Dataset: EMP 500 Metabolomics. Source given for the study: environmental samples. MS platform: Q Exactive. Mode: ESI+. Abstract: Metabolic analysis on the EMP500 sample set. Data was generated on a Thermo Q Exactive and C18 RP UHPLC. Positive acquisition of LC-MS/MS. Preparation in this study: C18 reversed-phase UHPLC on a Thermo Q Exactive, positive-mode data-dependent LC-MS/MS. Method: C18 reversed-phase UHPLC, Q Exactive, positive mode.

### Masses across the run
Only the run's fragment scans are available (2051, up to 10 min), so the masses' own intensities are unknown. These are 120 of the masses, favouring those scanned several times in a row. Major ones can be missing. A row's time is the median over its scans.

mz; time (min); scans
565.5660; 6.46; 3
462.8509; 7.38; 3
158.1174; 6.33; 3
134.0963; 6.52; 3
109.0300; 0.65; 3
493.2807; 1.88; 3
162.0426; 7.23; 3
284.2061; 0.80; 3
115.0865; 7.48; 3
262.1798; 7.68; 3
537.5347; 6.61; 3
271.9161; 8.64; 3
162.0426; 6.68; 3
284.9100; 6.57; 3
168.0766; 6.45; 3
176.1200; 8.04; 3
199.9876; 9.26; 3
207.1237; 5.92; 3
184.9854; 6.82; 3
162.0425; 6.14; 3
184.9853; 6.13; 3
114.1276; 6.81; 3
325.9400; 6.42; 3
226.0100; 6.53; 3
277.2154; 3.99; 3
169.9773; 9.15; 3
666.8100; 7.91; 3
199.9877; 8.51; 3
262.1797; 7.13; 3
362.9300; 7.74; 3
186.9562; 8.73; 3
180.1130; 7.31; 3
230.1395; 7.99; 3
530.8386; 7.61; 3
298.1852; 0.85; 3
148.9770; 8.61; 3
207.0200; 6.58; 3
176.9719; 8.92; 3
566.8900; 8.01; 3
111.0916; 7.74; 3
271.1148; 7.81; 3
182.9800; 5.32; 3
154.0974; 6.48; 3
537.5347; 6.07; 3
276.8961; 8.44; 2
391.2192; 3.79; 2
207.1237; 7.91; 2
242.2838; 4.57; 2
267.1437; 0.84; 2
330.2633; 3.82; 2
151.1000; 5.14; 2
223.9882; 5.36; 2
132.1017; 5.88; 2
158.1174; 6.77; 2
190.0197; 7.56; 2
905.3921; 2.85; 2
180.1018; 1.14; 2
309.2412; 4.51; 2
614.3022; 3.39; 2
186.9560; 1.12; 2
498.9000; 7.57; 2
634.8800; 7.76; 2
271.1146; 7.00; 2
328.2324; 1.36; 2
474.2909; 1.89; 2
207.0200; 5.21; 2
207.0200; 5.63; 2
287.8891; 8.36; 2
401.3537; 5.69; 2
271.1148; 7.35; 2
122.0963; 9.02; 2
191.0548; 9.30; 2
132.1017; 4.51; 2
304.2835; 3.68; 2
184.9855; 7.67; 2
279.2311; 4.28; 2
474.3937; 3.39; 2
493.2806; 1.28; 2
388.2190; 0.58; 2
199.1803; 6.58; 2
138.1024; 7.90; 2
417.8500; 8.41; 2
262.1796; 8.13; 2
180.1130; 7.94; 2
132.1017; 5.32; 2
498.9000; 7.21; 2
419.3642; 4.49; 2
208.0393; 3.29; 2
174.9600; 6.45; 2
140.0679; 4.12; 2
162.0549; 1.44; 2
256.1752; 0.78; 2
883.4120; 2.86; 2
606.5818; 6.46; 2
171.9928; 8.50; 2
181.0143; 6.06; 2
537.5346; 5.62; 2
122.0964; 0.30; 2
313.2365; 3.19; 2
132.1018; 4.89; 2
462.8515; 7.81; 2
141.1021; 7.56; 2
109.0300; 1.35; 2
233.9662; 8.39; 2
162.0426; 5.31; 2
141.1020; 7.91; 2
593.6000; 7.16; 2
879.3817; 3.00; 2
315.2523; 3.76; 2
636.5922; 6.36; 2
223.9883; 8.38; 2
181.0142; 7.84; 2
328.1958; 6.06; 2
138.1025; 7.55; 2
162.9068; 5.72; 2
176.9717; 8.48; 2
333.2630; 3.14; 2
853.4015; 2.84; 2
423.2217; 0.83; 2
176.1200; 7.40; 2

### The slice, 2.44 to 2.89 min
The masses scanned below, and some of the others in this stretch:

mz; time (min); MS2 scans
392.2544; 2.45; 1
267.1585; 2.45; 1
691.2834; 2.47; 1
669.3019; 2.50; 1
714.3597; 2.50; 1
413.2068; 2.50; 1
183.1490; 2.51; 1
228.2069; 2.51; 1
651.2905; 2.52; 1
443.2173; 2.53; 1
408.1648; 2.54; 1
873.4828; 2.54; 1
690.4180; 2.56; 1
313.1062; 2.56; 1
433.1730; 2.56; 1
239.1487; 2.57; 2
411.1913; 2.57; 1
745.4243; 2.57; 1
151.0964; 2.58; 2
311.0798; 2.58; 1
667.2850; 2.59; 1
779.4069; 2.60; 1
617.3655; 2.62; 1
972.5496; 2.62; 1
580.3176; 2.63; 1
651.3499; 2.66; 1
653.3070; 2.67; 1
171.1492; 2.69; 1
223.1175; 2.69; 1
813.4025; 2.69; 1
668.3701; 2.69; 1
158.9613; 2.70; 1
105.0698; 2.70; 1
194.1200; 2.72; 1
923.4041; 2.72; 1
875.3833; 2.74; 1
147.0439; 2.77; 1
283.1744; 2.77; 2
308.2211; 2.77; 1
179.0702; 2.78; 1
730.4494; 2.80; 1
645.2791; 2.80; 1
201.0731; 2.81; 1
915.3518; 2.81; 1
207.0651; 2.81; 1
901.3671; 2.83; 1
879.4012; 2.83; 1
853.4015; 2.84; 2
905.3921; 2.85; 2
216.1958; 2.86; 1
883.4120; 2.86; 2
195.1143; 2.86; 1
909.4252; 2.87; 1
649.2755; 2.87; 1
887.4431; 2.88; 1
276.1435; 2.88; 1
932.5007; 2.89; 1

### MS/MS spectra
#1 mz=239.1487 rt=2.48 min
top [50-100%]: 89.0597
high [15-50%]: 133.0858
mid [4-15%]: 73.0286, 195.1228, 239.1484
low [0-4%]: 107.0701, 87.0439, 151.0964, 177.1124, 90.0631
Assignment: [M+H]+ of C10H22O6, probably pentaethylene glycol, OCCOCCOCCOCCOCCO. Likely class: Organooxygen compounds.
Peaks:
239.1484 = C10H23O6+ (precursor)
195.1228 = C8H19O5+ (C2H4O lost)
133.0858 = C6H13O3+ (piece *CCOCCOCCO)
89.0597 = C4H9O2+ (piece *CCOCCO)
73.0286 = C3H5O2+
Structure candidates for C10H22O6 [M+H]+, most likely first:
pentaethylene glycol, OCCOCCOCCOCCOCCO: 88%
none of these: 12%

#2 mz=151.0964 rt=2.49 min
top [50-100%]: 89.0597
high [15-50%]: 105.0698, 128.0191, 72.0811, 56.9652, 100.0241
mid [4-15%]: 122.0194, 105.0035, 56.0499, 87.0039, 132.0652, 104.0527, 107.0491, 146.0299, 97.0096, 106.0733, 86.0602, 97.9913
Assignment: Ion C6H15O4+, likely [M+H]+ of C6H14O4; structure open. Some main peaks are unassigned, so the spectrum may be mixed.

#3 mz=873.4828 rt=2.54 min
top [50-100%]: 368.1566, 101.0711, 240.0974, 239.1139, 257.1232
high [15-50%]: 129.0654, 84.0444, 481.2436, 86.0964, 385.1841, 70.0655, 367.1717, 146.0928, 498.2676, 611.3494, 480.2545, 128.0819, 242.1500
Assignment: Small ions: 129.0654 C5H9N2O2+, 101.0711 C4H9N2O+, 86.0964 C5H12N+, 84.0444 C4H6NO+, 70.0655 C4H8N+.

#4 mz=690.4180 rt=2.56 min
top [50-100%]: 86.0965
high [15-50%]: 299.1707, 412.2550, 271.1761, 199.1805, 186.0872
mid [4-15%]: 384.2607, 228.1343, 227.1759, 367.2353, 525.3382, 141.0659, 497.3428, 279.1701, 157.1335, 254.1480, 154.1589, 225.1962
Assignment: Small ions: 141.0659 C6H9N2O2+, 86.0965 C5H12N+.

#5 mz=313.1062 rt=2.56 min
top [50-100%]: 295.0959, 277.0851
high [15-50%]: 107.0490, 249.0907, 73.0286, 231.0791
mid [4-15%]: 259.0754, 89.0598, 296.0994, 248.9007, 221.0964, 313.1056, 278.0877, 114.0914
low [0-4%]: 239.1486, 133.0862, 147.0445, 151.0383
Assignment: Ion C18H17O5+, likely [M+H]+ of C18H16O5; structure open.
Peaks:
313.1056 = C18H17O5+ (precursor)
295.0959 = C18H15O4+ (H2O lost)
277.0851 = C18H13O3+ (2 H2O lost)
259.0754 = C18H11O2+ (3 H2O lost)
249.0907 = C17H13O2+ (CH2O2 + H2O lost)
221.0964 = C16H13O+ (C2H4O4 lost)
107.0490 = C7H7O+
73.0286 = C3H5O2+

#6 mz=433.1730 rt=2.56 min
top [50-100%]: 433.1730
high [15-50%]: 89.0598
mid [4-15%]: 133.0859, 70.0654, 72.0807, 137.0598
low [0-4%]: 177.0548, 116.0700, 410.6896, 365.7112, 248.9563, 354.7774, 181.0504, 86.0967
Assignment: Tentatively COc1cc(C=CC(=O)NCCCCNC(=O)C=Cc2ccc(O)cc2)ccc1O (C23H26N2O5, [M+Na]+). Another ion of the same compound would help confirm this.
Peaks:
433.1730 = C23H26N2NaO5+ (precursor)
181.0504 = C9H9O4+
177.0548 = C10H9O3+
137.0598 = C8H9O2+
116.0700 = C5H10NO2+
86.0967 = C5H12N+
72.0807 = C4H10N+
70.0654 = C4H8N+

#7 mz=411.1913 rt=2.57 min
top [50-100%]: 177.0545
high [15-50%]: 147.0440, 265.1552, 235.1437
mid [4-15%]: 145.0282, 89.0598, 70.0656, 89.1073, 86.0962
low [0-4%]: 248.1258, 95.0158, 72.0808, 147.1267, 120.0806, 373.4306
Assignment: Appears at about the same time as scan 6, and the two masses fit one molecule, C23H26N2O5, as [M+Na]+ there and [M+H]+ here. [M+H]+ of C23H26N2O5, probably COc1cc(C=CC(=O)NCCCCNC(=O)C=Cc2ccc(O)cc2)ccc1O. Likely class: Cinnamic acids and derivatives.
Peaks:
265.1552 = C14H21N2O3+ (C9H6O2 lost)
235.1437 = C13H19N2O2+ (piece *NCCCCNC(=O)C=Cc1ccc(O)cc1)
177.0545 = C10H9O3+ feruloyl acylium
147.0440 = C9H7O2+ coumaroyl acylium
145.0282 = C9H5O2+
89.1073 = C4H13N2+
86.0962 = C5H12N+
70.0656 = C4H8N+
Structure candidates for C23H26N2O5 [M+H]+, most likely first:
COc1cc(C=CC(=O)NCCCCNC(=O)C=Cc2ccc(O)cc2)ccc1O: 71%
Coumaroyl feruloylputrescine, COc1cc(C=CC(=O)N(CCCCN)C(=O)C=Cc2ccc(O)cc2)ccc1O: 4%
none of these: 25%

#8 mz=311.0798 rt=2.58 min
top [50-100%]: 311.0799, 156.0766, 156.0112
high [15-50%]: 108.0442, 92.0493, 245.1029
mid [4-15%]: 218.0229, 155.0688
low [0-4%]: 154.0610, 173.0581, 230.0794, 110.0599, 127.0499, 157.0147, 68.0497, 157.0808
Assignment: [M+H]+, C12H14N4O4S, COc1cc(NS(=O)(=O)c2ccc(N)cc2)nc(OC)n1, Sulfadimethoxine [level 2] The isomer Sulfadoxine (COc1ncnc(NS(=O)(=O)c2ccc(N)cc2)c1OC) fits about as well.
Peaks:
311.0799 = C12H15N4O4S+ (precursor)
245.1029 = C12H13N4O2+ (H2O2S lost)
218.0229 = C6H8N3O4S+ (C6H7N lost)
156.0766 = C6H10N3O2+ (C6H5NO2S lost)
156.0112 = C6H6NO2S+ (C6H9N3O2 lost)
154.0610 = C6H8N3O2+ (C6H7NO2S lost)
127.0499 = C5H7N2O2+ (C7H8N2O2S lost)
110.0599 = C6H8NO+
108.0442 = C6H6NO+
92.0493 = C6H6N+

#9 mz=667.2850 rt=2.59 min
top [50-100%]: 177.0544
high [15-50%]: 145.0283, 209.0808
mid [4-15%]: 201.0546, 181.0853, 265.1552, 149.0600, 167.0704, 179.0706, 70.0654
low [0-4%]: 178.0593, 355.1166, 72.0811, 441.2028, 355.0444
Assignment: Best ion formula, uncertain: C35H43N2O11+.
Peaks:
265.1552 = C14H21N2O3+
209.0808 = C11H13O4+
201.0546 = C12H9O3+
181.0853 = C10H13O3+
179.0706 = C10H11O3+
177.0544 = C10H9O3+
167.0704 = C9H11O3+
149.0600 = C9H9O2+
145.0283 = C9H5O2+
70.0654 = C4H8N+

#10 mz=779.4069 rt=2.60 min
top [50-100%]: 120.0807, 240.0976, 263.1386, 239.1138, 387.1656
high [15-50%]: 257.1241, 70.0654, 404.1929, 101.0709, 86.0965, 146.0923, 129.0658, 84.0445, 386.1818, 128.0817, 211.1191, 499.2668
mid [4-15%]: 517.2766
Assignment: Best ion formula, uncertain: C39H55N8O9+.
Peaks:
263.1386 = C14H19N2O3+
240.0976 = C10H14N3O4+
211.1191 = C9H15N4O2+
146.0923 = C5H12N3O2+
129.0658 = C5H9N2O2+
128.0817 = C5H10N3O+
120.0807 = C8H10N+
101.0709 = C4H9N2O+
86.0965 = C5H12N+
84.0445 = C4H6NO+
70.0654 = C4H8N+

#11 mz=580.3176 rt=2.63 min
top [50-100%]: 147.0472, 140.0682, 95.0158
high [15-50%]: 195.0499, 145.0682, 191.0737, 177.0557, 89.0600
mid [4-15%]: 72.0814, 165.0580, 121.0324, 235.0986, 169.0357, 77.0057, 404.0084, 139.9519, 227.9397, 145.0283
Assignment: Small ions: 89.0600 C4H9O2+, 72.0814 C4H10N+.

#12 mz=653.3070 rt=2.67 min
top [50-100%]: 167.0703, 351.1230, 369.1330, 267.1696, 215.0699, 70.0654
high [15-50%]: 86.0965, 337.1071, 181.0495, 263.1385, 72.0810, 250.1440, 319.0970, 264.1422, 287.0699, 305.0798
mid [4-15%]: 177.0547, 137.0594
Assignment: Small ions: 86.0965 C5H12N+, 72.0810 C4H10N+, 70.0654 C4H8N+.

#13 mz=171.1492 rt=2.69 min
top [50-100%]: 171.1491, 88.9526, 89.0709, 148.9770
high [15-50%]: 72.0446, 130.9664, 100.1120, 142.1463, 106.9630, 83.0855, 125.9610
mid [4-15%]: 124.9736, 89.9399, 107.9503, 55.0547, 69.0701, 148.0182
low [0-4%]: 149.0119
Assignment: Ion C9H19N2O+, likely [M+H]+ of C9H18N2O; structure open.

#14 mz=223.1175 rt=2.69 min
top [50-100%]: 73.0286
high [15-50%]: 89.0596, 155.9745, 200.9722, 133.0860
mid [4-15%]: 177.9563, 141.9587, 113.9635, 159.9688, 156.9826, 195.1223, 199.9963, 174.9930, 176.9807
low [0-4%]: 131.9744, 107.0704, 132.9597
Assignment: Tentatively 2-[2-[2-(2-hydroxyethoxy)ethoxy]ethoxy]ethyl formate, O=COCCOCCOCCOCCO (C9H18O6, [M+H]+). Likely class: Carboxylic acids and derivatives.
Peaks:
195.1223 = C8H19O5+ (CO lost)
133.0860 = C6H13O3+ (C3H6O3 lost)
89.0596 = C4H9O2+ (C5H10O4 lost)
73.0286 = C3H5O2+ (C6H14O4 lost)
Structure candidates for C9H18O6 [M+H]+, most likely first:
2-[2-[2-(2-hydroxyethoxy)ethoxy]ethoxy]ethyl formate, O=COCCOCCOCCOCCO: 51%
none of these: 49%

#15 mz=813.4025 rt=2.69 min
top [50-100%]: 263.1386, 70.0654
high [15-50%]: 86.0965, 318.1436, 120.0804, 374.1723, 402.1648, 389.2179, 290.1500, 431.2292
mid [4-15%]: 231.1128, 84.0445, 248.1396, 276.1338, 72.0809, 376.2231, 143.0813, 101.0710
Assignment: Small ions: 143.0813 C6H11N2O2+, 120.0804 C8H10N+, 101.0710 C4H9N2O+, 86.0965 C5H12N+, 84.0445 C4H6NO+, 72.0809 C4H10N+, 70.0654 C4H8N+.

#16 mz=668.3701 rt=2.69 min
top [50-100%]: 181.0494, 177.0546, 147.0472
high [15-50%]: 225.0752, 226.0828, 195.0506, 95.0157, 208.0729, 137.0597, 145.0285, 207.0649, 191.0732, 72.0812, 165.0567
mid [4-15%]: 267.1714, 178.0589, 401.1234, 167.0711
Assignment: Small ions: 167.0711 C9H11O3+, 72.0812 C4H10N+.

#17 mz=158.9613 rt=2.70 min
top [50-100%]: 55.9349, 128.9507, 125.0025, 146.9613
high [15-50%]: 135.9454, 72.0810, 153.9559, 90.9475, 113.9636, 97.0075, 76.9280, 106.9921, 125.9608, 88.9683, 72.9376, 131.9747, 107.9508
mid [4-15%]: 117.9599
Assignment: Likely inorganic or metal-containing ion.

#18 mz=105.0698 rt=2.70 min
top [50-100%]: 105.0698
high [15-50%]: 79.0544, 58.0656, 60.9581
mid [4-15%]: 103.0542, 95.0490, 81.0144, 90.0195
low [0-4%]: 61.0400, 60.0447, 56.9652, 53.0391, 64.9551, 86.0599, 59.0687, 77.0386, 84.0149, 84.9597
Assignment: Best ion formula, uncertain: C8H9+.

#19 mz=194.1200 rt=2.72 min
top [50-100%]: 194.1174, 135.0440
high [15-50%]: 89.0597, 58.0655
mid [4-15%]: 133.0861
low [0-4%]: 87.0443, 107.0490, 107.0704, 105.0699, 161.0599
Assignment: Ion C11H16NO2+, likely [M+H]+ of C11H15NO2; structure open.
Peaks:
194.1174 = C11H16NO2+ (precursor)
135.0440 = C8H7O2+ (C3H9N lost)
107.0490 = C7H7O+ (C4H9NO lost)
87.0443 = C4H7O2+ (C7H9N lost)
58.0655 = C3H8N+ (C8H8O2 lost)
Structure candidates for C11H15NO2 [M+H]+, most likely first:
Butyl 4-aminobenzoate, CCCCOC(=O)c1ccc(N)cc1: 20%
pentyl pyridine-4-carboxylate, CCCCCOC(=O)c1ccncc1: 4%
none of these: 76%

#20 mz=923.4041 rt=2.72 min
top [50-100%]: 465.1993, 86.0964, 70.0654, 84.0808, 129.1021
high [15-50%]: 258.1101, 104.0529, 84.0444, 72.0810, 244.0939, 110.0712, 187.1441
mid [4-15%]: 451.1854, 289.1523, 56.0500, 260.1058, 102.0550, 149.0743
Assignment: Small ions: 110.0712 C5H8N3+, 102.0550 C4H8NO2+, 86.0964 C5H12N+, 84.0808 C5H10N+, 84.0444 C4H6NO+, 72.0810 C4H10N+, 70.0654 C4H8N+, 56.0500 C3H6N+.

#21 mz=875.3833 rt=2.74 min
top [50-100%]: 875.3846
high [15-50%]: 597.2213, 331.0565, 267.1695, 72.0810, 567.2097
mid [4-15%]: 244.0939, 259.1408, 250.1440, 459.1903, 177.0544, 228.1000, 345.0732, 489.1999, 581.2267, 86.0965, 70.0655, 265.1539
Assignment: Small ions: 86.0965 C5H12N+, 72.0810 C4H10N+, 70.0655 C4H8N+.

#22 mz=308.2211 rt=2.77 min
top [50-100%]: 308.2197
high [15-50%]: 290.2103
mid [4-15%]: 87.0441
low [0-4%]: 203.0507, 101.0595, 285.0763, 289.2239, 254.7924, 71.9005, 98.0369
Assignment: Tentative formulas, best first: C18H30NO3+, score 0.94. The first would be C18H29NO3 as [M+H]+. Assuming C18H30NO3+: assigned ions: 290.2103 C18H28NO2+, 101.0595 C5H9O2+, 87.0441 C4H7O2+. Losses from the precursor: H2O to 290.2103.

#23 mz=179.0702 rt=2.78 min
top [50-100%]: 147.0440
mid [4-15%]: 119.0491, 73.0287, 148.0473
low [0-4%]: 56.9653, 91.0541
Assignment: The ion is C10H11O3+. Likely class: Cinnamic acids and derivatives.
Peaks:
147.0440 = C9H7O2+ (CH4O lost)
119.0491 = C8H7O+ (C2H4O2 lost)
73.0287 = C3H5O2+ (C7H6O lost)

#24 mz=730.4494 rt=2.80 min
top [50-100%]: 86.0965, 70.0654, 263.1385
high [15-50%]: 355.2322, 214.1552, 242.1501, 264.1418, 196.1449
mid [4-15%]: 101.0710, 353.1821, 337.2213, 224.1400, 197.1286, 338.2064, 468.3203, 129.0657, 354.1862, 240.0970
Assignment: Small ions: 129.0657 C5H9N2O2+, 101.0710 C4H9N2O+, 86.0965 C5H12N+, 70.0654 C4H8N+.

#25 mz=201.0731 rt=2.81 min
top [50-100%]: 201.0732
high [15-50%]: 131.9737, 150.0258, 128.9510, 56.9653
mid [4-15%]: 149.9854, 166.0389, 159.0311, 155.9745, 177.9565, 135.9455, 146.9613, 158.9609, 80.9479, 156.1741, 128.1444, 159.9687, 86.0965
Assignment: Likely inorganic or metal-containing ion. This scan alone may not settle the call.

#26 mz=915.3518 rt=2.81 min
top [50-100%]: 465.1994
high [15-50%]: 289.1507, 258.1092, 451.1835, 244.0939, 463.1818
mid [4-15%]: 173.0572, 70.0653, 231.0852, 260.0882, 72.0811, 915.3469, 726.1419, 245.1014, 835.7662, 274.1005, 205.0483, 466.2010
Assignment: Small ions: 72.0811 C4H10N+, 70.0653 C4H8N+.

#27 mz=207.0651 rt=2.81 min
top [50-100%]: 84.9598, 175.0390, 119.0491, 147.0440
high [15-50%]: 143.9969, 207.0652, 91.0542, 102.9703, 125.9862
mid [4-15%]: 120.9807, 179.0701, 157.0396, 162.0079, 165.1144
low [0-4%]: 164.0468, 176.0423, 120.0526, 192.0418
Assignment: The ion is C11H11O4+. Likely class: Cinnamic acids and derivatives.
Peaks:
207.0652 = C11H11O4+ (precursor)
179.0701 = C10H11O3+ (CO lost)
175.0390 = C10H7O3+ (CH4O lost)
147.0440 = C9H7O2+ (C2H4O2 lost)
119.0491 = C8H7O+ (C3H4O3 lost)
91.0542 = C7H7+ (C4H4O4 lost)

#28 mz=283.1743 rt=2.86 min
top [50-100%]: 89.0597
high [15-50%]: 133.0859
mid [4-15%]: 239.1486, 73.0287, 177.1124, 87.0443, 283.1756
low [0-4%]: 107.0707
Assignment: Level 2: Hexaethylene glycol | C12H26O7 | [M+H]+ | OCCOCCOCCOCCOCCOCCO. Compound class: Organic oxygen compounds > Organooxygen compounds.
Peaks:
283.1756 = C12H27O7+ (precursor)
239.1486 = C10H23O6+ (C2H4O lost)
177.1124 = C8H17O4+ (piece *CCOCCOCCOCCO)
133.0859 = C6H13O3+ (piece *CCOCCOCCO)
89.0597 = C4H9O2+ (piece *CCOCCO)
87.0443 = C4H7O2+

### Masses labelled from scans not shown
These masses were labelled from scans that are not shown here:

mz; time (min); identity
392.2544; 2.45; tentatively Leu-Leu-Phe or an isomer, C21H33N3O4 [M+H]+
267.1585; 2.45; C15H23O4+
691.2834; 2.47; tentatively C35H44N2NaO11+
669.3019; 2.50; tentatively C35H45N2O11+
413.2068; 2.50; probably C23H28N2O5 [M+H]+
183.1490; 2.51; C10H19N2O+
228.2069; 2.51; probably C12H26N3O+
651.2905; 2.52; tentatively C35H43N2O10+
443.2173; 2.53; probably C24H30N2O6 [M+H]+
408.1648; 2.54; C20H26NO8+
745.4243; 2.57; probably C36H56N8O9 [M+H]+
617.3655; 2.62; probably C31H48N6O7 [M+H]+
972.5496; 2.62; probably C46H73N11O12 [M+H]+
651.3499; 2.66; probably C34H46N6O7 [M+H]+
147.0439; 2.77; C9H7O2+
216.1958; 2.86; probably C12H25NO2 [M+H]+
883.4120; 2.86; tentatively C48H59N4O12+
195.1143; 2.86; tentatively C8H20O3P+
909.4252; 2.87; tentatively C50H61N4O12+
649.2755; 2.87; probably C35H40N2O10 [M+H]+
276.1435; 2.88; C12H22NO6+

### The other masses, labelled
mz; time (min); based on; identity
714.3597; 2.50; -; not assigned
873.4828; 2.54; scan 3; not assigned
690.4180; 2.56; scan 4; not assigned
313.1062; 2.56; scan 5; probably C18H16O5 [M+H]+
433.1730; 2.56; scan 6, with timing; probably [M+Na]+ of the molecule that gives 411.1913 (C23H26N2O5)
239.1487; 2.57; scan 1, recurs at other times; likely pentaethylene glycol, C10H22O6 [M+H]+, usually a lab contaminant (perhaps background, or a peak's tail)
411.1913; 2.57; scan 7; likely COc1cc(C=CC(=O)NCCCCNC(=O)C=Cc2ccc(O)cc2)ccc1O, C23H26N2O5 [M+H]+
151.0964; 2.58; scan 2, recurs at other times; probably C6H14O4 [M+H]+ (the spectrum may be mixed) (perhaps background, or a peak's tail)
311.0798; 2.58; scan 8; putatively Sulfadimethoxine or an isomer, C12H14N4O4S [M+H]+, often an added standard
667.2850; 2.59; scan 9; tentatively C35H43N2O11+
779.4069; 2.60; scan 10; tentatively C39H55N8O9+
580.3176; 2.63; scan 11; not assigned
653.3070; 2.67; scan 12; not assigned
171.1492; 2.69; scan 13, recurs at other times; probably C9H18N2O [M+H]+ (perhaps background, or a peak's tail)
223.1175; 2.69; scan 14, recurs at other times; tentatively 2-[2-[2-(2-hydroxyethoxy)ethoxy]ethoxy]ethyl formate, C9H18O6 [M+H]+, usually a lab contaminant (perhaps background, or a peak's tail)
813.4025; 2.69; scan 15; not assigned
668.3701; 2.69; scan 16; not assigned
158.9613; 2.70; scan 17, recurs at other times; probably an inorganic or metal-containing ion (perhaps background, or a peak's tail)
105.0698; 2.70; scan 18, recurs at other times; tentatively C8H9+ (perhaps background, or a peak's tail)
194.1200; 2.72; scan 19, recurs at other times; probably C11H15NO2 [M+H]+ (perhaps background, or a peak's tail)
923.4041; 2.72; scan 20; not assigned
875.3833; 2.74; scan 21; not assigned
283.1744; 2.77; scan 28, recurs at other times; putatively Hexaethylene glycol, C12H26O7 [M+H]+, usually a lab contaminant (perhaps background, or a peak's tail)
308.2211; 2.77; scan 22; not assigned
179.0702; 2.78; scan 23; C10H11O3+
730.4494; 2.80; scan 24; not assigned
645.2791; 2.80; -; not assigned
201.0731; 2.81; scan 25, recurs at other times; probably an inorganic or metal-containing ion (perhaps background, or a peak's tail)
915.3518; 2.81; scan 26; not assigned
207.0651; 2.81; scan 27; C11H11O4+
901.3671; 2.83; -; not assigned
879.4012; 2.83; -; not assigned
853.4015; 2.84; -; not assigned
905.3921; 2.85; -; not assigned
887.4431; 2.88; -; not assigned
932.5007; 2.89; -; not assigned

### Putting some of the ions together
- At 2.57 min, 2 masses probably come from one molecule, likely COc1cc(C=CC(=O)NCCCCNC(=O)C=Cc2ccc(O)cc2)ccc1O (C23H26N2O5): 411.1913 [M+H]+ and 433.1730 [M+Na]+.